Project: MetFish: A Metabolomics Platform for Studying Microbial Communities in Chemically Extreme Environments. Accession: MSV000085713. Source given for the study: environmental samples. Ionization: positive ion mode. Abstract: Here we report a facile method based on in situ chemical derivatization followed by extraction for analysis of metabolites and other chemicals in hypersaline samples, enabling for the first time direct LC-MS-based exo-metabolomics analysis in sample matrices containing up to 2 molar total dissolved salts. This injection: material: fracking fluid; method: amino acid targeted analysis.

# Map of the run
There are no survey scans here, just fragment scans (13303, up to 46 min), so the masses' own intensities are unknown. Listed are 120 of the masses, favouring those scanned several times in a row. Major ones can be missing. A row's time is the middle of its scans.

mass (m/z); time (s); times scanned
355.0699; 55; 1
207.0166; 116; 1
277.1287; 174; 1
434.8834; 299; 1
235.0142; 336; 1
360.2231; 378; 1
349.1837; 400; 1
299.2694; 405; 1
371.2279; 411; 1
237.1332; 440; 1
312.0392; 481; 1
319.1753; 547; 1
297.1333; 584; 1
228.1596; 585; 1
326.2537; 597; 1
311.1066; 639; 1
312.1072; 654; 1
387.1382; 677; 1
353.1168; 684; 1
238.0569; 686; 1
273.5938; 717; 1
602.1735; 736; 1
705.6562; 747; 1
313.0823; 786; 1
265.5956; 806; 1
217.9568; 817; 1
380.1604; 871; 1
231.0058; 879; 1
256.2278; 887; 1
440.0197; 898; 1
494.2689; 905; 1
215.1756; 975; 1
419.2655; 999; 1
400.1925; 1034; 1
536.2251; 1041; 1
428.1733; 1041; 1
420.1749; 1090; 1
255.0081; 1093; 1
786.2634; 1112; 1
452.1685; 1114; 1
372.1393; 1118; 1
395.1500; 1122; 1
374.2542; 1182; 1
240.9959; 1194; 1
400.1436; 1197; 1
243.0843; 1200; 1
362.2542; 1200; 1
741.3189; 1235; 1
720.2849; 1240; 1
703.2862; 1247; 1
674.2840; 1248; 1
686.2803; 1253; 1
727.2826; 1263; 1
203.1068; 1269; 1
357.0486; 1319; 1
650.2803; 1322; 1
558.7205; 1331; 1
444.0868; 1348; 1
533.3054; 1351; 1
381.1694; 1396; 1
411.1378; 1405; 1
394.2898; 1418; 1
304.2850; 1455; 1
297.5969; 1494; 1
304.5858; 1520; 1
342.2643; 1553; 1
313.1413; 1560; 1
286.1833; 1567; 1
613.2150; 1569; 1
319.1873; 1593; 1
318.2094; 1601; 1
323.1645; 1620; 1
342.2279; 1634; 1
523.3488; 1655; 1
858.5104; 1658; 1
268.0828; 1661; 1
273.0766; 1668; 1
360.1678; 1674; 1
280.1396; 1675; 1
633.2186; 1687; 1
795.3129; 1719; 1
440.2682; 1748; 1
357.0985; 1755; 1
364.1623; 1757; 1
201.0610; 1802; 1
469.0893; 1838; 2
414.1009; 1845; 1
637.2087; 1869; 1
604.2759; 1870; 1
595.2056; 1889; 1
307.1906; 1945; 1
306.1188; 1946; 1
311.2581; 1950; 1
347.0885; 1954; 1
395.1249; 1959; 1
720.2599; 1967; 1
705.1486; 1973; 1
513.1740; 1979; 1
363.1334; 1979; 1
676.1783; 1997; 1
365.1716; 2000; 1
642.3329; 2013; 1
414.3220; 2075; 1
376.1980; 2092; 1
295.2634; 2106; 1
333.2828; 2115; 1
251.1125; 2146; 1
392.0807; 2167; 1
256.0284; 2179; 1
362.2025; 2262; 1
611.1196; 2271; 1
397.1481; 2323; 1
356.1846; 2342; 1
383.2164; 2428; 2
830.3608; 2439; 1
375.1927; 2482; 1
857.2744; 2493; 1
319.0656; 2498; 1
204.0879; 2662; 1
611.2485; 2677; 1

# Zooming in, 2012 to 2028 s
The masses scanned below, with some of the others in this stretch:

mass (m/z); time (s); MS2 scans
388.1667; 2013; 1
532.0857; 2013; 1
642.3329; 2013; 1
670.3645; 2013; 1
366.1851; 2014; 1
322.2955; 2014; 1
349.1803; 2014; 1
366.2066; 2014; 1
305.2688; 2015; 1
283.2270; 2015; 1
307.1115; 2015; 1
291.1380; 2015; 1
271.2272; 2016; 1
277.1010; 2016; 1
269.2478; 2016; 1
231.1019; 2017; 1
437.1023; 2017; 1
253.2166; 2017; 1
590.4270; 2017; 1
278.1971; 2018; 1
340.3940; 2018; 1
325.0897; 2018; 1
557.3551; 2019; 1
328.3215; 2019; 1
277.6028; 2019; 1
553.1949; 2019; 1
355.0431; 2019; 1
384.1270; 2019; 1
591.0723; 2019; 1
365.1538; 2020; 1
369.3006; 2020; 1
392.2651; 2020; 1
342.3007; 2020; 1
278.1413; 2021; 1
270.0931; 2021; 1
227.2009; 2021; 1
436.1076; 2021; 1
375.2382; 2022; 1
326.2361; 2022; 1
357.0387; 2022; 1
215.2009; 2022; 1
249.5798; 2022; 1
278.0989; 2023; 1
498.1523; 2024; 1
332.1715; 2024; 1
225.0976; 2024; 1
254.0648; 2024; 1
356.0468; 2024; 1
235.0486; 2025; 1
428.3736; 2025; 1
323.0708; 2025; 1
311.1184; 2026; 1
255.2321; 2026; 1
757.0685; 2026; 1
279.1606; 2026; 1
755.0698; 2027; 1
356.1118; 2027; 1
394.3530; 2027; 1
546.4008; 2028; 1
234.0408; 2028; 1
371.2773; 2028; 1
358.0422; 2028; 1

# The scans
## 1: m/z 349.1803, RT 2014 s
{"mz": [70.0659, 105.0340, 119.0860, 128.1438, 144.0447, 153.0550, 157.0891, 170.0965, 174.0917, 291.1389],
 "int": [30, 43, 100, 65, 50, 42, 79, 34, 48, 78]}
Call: Small ions: 128.1438 C8H18N+, 119.0860 C9H11+, 70.0659 C4H8N+. Possible markers: 70.0659 (proline immonium). Formula: undetermined. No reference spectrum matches.

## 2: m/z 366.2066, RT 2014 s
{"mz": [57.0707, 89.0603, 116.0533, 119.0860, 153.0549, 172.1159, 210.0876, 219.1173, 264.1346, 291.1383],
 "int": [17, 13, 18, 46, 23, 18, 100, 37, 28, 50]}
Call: Small ions: 119.0860 C9H11+, 89.0603 C4H9O2+, 57.0707 C4H9+. Formula: undetermined. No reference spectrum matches.

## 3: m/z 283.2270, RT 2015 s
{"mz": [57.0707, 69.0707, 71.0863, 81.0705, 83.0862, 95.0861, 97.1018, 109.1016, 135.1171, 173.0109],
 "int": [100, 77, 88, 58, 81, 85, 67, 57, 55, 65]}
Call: The ion is C17H31O3+. Estimated probability 0.98.
Assigned peaks:
- 57.0707 C4H9+
- 69.0707 C5H9+
- 71.0863 C5H11+
- 81.0705 C6H9+
- 83.0862 C6H11+
- 95.0861 C7H11+
- 97.1018 C7H13+
- 109.1016 C8H13+
- 135.1171 C10H15+

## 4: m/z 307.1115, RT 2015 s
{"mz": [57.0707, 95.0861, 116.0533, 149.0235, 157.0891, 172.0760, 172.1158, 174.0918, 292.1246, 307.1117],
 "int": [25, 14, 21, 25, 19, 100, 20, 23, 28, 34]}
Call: Ion formula probably C15H19N2O3S+. Estimated probability 0.75.
Assigned peaks:
- 57.0707 C4H9+
- 95.0861 C7H11+
- 116.0533 C5H10NS+
- 149.0235 C8H5O3+
- 157.0891 C11H11N+•
- 172.0760 C11H10NO+
- 307.1117 precursor

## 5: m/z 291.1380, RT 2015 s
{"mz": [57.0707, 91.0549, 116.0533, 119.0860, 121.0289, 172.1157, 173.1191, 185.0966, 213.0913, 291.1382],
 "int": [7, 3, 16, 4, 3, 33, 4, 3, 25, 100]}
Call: Precursor loses C6H6 to 213.0913. Ranked ion formulas (unconfirmed): C12H23N2O4S+, score 0.55. The first would be C12H22N2O4S as [M+H]+. Assuming C12H23N2O4S+: peaks explained: 213.0913 C6H17N2O4S+, 172.1157 C9H18NS+, 121.0289 C7H5O2+, 119.0860 C9H11+, 116.0533 C5H10NS+, 91.0549 C7H7+, 57.0707 C4H9+. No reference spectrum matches.

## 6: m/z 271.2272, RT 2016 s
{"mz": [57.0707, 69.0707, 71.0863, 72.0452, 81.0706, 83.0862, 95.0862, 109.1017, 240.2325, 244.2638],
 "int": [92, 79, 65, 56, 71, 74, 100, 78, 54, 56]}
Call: Ion C16H31O3+, likely [M+H]+ of C16H30O3; structure open. Estimated probability 0.89. Likely class: Fatty Acyls.
Assigned peaks:
- 57.0707 C4H9+
- 69.0707 C5H9+
- 71.0863 C5H11+
- 81.0706 C6H9+
- 83.0862 C6H11+
- 95.0862 C7H11+
- 109.1017 C8H13+

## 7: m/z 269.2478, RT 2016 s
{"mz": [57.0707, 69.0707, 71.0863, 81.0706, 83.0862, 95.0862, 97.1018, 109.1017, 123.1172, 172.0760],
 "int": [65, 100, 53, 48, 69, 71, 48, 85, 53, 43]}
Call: The ion is C17H33O2+. Estimated probability 1.00.
Assigned peaks:
- 57.0707 C4H9+
- 69.0707 C5H9+
- 71.0863 C5H11+
- 81.0706 C6H9+
- 83.0862 C6H11+
- 95.0862 C7H11+
- 97.1018 C7H13+
- 109.1017 C8H13+
- 123.1172 C9H15+

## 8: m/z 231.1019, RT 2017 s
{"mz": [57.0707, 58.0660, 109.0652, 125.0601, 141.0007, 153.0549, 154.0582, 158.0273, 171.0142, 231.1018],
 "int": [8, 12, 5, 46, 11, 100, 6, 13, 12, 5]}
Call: Ion C14H15O3+, likely [M+H]+ of C14H14O3; structure open. Estimated probability 0.86.
Assigned peaks:
- 57.0707 C4H9+
- 109.0652 C7H9O+
- 125.0601 C7H9O2+
- 153.0549 C8H9O3+ (C6H6 lost)
- 231.1018 precursor

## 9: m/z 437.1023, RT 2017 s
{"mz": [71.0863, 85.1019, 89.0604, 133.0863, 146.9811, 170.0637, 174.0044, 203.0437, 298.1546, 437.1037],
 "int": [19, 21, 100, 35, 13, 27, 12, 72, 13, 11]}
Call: Ranked ion formulas (unconfirmed): C19H21N2O8S+, score 0.65. The first would be C19H20N2O8S as [M+H]+. Assuming C19H21N2O8S+: fragment formulas: 174.0044 C5H4NO6+, 170.0637 C8H12NOS+, 133.0863 C6H13O3+, 89.0604 C4H9O2+, 85.1019 C6H13+, 71.0863 C5H11+. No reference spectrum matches.

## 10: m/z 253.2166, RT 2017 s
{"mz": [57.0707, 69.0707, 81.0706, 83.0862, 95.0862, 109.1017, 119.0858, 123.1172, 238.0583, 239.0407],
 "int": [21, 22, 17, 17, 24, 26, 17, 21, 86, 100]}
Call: The ion is C16H29O2+. Estimated probability 1.00.
Assigned peaks:
- 57.0707 C4H9+
- 69.0707 C5H9+
- 81.0706 C6H9+
- 83.0862 C6H11+
- 95.0862 C7H11+
- 109.1017 C8H13+
- 119.0858 C9H11+
- 123.1172 C9H15+

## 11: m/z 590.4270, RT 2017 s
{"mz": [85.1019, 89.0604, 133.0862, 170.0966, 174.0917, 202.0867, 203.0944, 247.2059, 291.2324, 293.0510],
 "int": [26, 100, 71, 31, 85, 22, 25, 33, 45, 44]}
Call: The ion is C31H60NO9+. Estimated probability 0.99.
Assigned peaks:
- 85.1019 C6H13+
- 202.0867 C12H12NO2+
- 203.0944 C12H13NO2+•
- 247.2059 C17H27O+
- 291.2324 C19H31O2+

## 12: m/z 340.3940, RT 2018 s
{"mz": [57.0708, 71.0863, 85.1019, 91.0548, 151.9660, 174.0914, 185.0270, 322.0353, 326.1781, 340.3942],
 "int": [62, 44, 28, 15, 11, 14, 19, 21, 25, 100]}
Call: Ion formula probably C23H50N+.

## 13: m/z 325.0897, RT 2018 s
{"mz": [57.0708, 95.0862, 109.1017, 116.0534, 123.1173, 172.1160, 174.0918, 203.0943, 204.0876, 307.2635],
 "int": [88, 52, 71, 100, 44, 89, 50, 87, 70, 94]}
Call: Small ions: 123.1173 C9H15+, 109.1017 C8H13+, 95.0862 C7H11+, 57.0708 C4H9+. Formula: undetermined. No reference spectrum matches.

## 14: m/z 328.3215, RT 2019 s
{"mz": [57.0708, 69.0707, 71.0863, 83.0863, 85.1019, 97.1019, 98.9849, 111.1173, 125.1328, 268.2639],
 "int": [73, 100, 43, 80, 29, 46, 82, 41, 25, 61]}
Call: The ion is C20H42NO2+. Estimated probability 0.99.
Assigned peaks:
- 57.0708 C4H9+
- 69.0707 C5H9+
- 71.0863 C5H11+
- 83.0863 C6H11+
- 85.1019 C6H13+
- 97.1019 C7H13+
- 111.1173 C8H15+
- 125.1328 C9H17+
- 268.2639 C17H34NO+ (C3H8O lost)

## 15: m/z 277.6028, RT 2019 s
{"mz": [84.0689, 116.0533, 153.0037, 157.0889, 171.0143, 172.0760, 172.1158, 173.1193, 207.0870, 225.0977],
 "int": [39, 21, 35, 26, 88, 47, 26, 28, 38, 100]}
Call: Formula: undetermined. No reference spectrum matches.

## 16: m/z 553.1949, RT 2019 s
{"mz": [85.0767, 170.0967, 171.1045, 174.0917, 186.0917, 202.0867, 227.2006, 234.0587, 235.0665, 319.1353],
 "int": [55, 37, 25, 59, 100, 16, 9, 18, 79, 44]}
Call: Small ions: 85.0767 C4H9N2+. Formula: undetermined. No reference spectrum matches.

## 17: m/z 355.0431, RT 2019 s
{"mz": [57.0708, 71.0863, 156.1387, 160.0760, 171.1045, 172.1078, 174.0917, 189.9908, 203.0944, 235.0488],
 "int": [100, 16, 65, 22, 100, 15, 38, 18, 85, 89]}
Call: Small ions: 71.0863 C5H11+, 57.0708 C4H9+. Ranked ion formulas (unconfirmed): C14H15N2O5S2+, score 0.16. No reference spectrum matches.

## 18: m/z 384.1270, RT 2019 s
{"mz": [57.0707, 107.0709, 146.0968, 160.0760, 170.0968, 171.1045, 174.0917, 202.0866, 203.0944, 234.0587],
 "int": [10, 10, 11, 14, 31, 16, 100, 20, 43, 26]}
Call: Ranked ion formulas (unconfirmed): C21H22NO4S+, score 0.87. The first would be C21H21NO4S as [M+H]+. Assuming C21H22NO4S+: fragment formulas: 234.0587 C12H12NO2S+, 202.0866 C12H12NO2+, 160.0760 C10H10NO+, 146.0968 C10H12N+, 107.0709 C4H11O3+, 57.0707 C4H9+. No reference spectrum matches.

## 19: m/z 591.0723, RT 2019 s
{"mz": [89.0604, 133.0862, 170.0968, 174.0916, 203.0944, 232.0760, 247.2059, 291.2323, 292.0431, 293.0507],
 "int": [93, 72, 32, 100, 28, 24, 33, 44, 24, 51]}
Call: Small ions: 89.0604 C4H9O2+. Possible markers: 89.0604 (polyethylene glycol unit). Formula: undetermined. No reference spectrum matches.

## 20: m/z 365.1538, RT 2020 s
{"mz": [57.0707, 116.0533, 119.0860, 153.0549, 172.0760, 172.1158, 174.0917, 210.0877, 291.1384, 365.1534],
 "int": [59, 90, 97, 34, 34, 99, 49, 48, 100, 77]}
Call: Ranked ion formulas (unconfirmed): C18H25N2O4S+, score 0.81. The first would be C18H24N2O4S as [M+H]+. Assuming C18H25N2O4S+: assigned ions: 172.1158 C9H18NS+, 172.0760 C11H10NO+, 153.0549 C8H9O3+, 119.0860 C9H11+, 116.0533 C5H10NS+, 57.0707 C4H9+. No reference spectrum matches.

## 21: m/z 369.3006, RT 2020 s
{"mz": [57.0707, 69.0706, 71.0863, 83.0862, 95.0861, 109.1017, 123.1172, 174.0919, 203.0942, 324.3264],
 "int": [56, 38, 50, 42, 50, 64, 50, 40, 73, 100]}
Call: Ion formula probably C22H41O4+. Estimated probability 0.57.
Assigned peaks:
- 57.0707 C4H9+
- 69.0706 C5H9+
- 71.0863 C5H11+
- 83.0862 C6H11+
- 95.0861 C7H11+
- 109.1017 C8H13+
- 123.1172 C9H15+

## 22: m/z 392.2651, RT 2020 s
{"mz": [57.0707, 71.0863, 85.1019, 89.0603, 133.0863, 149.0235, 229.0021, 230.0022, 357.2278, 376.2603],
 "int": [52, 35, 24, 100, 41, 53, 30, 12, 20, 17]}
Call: Small ions: 89.0603 C4H9O2+, 85.1019 C6H13+, 71.0863 C5H11+, 57.0707 C4H9+. Possible markers: 89.0603 (polyethylene glycol unit). Formula: undetermined. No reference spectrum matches.

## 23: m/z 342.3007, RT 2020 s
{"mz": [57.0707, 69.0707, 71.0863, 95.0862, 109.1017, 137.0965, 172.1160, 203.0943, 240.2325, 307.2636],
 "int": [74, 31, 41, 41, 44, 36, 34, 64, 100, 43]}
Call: Ion formula probably C20H40NO3+. Estimated probability 0.89.
Assigned peaks:
- 57.0707 C4H9+
- 69.0707 C5H9+
- 71.0863 C5H11+
- 95.0862 C7H11+
- 109.1017 C8H13+
- 137.0965 C9H13O+
- 240.2325 C15H30NO+
- 307.2636 C20H35O2+ (H2O + NH3 lost)

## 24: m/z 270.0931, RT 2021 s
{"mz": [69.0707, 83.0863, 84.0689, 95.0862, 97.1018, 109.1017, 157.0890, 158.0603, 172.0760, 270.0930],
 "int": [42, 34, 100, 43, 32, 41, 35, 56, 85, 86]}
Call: Small ions: 109.1017 C8H13+, 97.1018 C7H13+, 95.0862 C7H11+, 83.0863 C6H11+, 69.0707 C5H9+. Formula: undetermined. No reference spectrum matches.

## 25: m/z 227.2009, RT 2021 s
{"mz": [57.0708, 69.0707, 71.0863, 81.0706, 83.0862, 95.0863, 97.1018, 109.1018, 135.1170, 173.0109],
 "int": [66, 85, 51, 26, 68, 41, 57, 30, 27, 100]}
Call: The ion is C14H27O2+. Estimated probability 1.00. Likely class: Fatty Acyls.
Assigned peaks:
- 57.0708 C4H9+
- 69.0707 C5H9+
- 71.0863 C5H11+
- 81.0706 C6H9+
- 83.0862 C6H11+
- 95.0863 C7H11+
- 97.1018 C7H13+
- 109.1018 C8H13+

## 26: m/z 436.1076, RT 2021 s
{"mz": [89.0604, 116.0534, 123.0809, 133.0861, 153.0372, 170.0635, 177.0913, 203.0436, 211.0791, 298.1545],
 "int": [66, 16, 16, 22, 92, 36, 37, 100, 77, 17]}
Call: Small ions: 123.0809 C8H11O+, 89.0604 C4H9O2+. Possible markers: 89.0604 (polyethylene glycol unit). Ranked ion formulas (unconfirmed): C20H22NO8S+, score 0.19. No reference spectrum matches.

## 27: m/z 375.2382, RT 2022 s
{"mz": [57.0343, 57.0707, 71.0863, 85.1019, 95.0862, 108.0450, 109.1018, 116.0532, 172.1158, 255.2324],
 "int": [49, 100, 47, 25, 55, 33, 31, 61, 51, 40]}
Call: Ion formula probably C19H35O7+. Estimated probability 0.58.
Assigned peaks:
- 57.0343 C3H5O+
- 57.0707 C4H9+
- 71.0863 C5H11+
- 85.1019 C6H13+
- 95.0862 C7H11+
- 109.1018 C8H13+
- 255.2324 C16H31O2+

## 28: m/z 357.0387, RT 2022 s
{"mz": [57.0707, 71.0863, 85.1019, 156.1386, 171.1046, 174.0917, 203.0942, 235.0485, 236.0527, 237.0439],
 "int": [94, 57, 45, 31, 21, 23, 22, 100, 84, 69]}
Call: Small ions: 85.1019 C6H13+, 71.0863 C5H11+, 57.0707 C4H9+. Formula: undetermined. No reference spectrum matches.

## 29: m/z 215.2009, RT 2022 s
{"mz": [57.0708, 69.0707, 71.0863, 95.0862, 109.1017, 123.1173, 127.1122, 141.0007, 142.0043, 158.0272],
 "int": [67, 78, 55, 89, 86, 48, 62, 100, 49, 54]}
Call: Ion C13H27O2+, likely [M+H]+ of C13H26O2; structure open. Estimated probability 0.96.
Assigned peaks:
- 57.0708 C4H9+
- 69.0707 C5H9+
- 71.0863 C5H11+
- 95.0862 C7H11+
- 109.1017 C8H13+
- 127.1122 C8H15O+ (C5H12O lost)

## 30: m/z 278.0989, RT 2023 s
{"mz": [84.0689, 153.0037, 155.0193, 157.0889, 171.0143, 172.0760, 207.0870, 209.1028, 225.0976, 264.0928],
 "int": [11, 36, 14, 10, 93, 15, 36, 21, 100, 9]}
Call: Ranked ion formulas (unconfirmed): C15H14F2NO2+, score 0.20. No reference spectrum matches.

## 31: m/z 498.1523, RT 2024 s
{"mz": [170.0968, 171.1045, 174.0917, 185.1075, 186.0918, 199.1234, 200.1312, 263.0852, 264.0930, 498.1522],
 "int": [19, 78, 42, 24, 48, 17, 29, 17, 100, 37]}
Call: Formula: undetermined. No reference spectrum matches.

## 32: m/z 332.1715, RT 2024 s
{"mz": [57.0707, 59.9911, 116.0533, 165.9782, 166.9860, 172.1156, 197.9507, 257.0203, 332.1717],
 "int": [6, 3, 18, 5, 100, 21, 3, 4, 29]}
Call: Ranked ion formulas (unconfirmed): C16H30NO2S2+, score 0.74. The first would be C16H29NO2S2 as [M+H]+. Assuming C16H30NO2S2+: assigned product ions: 172.1156 C9H18NS+, 116.0533 C5H10NS+, 57.0707 C4H9+. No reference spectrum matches.

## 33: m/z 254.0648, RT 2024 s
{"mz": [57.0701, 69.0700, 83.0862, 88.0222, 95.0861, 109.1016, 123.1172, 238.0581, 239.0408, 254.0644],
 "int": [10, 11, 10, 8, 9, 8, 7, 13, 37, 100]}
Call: Small ions: 95.0861 C7H11+, 69.0700 C5H9+, 57.0701 C4H9+. Formula: undetermined. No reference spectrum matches.

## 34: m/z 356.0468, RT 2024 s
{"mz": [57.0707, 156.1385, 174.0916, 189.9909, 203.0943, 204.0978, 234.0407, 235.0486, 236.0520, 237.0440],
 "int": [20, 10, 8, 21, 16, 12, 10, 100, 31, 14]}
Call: Ion formula probably C14H15ClN3O4S+. Estimated probability 0.57.
Assigned peaks:
- 57.0707 C4H9+
- 189.9909 C6H5ClNO4+
- 203.0943 C12H13NO2+•
- 234.0407 C8H11ClN2O4+•
- 235.0486 C8H12ClN2O4+
- 237.0440 C11H10ClN2O2+

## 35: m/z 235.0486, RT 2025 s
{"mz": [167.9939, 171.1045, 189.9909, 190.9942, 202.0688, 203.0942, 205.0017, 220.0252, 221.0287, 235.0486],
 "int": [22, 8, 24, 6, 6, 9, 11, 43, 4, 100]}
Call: Precursor loses C2H7N to 189.9909. Formula: undetermined. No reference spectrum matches.

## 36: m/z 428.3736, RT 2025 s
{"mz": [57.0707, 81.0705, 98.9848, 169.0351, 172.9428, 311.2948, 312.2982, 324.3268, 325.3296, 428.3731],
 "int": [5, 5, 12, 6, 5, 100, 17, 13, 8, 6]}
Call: Ion formula probably C25H50NO4+. Estimated probability 0.81.
Assigned peaks:
- 57.0707 C4H9+
- 81.0705 C6H9+
- 311.2948 C20H39O2+
- 324.3268 C21H42NO+
- 428.3731 precursor

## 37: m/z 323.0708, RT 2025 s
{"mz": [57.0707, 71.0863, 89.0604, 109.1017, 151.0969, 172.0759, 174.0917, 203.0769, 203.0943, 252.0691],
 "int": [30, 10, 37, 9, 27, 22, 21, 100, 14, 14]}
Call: Small ions: 109.1017 C8H13+, 89.0604 C4H9O2+, 71.0863 C5H11+, 57.0707 C4H9+. Possible markers: 89.0604 (polyethylene glycol unit). Ranked ion formulas (unconfirmed): C14H15N2O5S+, score 0.23. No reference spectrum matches.

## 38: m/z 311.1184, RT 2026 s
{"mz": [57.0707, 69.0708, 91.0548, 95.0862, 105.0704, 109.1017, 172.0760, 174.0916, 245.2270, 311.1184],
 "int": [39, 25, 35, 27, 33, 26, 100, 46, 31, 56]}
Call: Ranked ion formulas (unconfirmed): C21H15N2O+, score 0.56. The first would be C21H14N2O as [M+H]+. Assuming C21H15N2O+: peaks explained: 172.0760 C11H10NO+, 91.0548 C7H7+. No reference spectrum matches.

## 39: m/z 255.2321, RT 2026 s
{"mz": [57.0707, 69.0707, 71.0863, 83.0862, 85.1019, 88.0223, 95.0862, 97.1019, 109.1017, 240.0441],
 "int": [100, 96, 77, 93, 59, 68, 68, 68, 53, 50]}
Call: The ion is C16H31O2+. Estimated probability 1.00. Likely class: Fatty Acyls.
Assigned peaks:
- 57.0707 C4H9+
- 69.0707 C5H9+
- 71.0863 C5H11+
- 83.0862 C6H11+
- 85.1019 C6H13+
- 95.0862 C7H11+
- 97.1019 C7H13+
- 109.1017 C8H13+

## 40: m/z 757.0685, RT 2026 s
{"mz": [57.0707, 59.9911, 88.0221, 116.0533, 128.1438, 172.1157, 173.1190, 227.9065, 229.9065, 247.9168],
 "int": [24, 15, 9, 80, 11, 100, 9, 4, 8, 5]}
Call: Small ions: 128.1438 C8H18N+, 57.0707 C4H9+. Formula: undetermined. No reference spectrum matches.

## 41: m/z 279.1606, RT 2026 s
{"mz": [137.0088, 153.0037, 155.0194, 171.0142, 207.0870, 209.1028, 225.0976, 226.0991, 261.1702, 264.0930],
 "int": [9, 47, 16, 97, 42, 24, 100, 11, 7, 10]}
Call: The ion is C16H23O4+. Some main peaks are unassigned, so the spectrum may be mixed.

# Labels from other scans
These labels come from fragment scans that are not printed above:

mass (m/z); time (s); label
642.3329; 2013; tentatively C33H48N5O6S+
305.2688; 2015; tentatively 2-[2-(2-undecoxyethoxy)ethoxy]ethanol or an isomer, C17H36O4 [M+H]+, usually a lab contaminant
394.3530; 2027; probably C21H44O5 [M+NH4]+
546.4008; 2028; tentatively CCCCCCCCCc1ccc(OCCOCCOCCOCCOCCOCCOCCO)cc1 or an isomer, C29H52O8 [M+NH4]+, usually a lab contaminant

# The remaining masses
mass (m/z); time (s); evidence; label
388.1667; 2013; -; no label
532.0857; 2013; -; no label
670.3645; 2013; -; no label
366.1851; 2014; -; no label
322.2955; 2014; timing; probably [M+NH4]+ of the molecule that gives 305.2688 (tentatively 2-[2-(2-undecoxyethoxy)ethoxy]ethanol or an isomer), usually a lab contaminant
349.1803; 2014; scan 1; no label
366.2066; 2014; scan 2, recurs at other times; no label (perhaps background, or a peak's tail)
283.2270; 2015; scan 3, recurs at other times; C17H31O3+ (perhaps background, or a peak's tail)
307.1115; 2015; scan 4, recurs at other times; tentatively C15H19N2O3S+ (perhaps background, or a peak's tail)
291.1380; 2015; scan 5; no label
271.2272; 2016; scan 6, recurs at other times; probably C16H30O3 [M+H]+ (perhaps background, or a peak's tail)
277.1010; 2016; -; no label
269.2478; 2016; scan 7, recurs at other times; C17H33O2+ (perhaps background, or a peak's tail)
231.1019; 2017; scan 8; probably C14H14O3 [M+H]+
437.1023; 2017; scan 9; no label
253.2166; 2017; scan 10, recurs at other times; C16H29O2+ (perhaps background, or a peak's tail)
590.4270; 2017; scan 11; C31H60NO9+
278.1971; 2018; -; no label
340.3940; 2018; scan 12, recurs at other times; tentatively C23H50N+ (perhaps background, or a peak's tail)
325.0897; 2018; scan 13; no label
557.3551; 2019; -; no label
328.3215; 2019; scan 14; C20H42NO2+
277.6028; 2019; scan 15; no label
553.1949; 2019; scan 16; no label
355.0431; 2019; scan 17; no label
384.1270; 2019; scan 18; no label
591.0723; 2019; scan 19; no label
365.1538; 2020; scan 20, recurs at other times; no label (perhaps background, or a peak's tail)
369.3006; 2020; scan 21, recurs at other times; tentatively C22H41O4+ (perhaps background, or a peak's tail)
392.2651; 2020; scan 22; no label
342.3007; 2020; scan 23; tentatively C20H40NO3+
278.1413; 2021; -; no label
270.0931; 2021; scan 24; no label
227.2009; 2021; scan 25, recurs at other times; C14H27O2+ (perhaps background, or a peak's tail)
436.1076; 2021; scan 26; no label
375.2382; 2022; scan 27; tentatively C19H35O7+
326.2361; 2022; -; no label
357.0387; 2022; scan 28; no label
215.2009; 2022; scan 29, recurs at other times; probably C13H26O2 [M+H]+ (perhaps background, or a peak's tail)
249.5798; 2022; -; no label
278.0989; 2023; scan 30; no label
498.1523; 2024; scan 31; no label
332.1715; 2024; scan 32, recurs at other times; no label (perhaps background, or a peak's tail)
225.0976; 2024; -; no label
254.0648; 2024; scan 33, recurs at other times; no label (perhaps background, or a peak's tail)
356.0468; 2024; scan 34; tentatively C14H15ClN3O4S+
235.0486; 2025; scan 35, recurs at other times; no label (perhaps background, or a peak's tail)
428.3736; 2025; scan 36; tentatively C25H50NO4+
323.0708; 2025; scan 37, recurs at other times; no label (perhaps background, or a peak's tail)
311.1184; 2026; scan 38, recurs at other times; no label (perhaps background, or a peak's tail)
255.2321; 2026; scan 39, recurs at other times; C16H31O2+ (perhaps background, or a peak's tail)
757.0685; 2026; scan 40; no label
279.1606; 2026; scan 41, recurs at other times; probably C16H23O4+ (the spectrum may be mixed) (perhaps background, or a peak's tail)
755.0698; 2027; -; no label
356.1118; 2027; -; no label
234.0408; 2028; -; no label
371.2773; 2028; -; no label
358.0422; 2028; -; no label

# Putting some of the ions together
- At 2015 s, 2 masses probably come from one molecule, tentatively 2-[2-(2-undecoxyethoxy)ethoxy]ethanol or an isomer (C17H36O4), usually a lab contaminant: 305.2688 [M+H]+ and 322.2955 [M+NH4]+.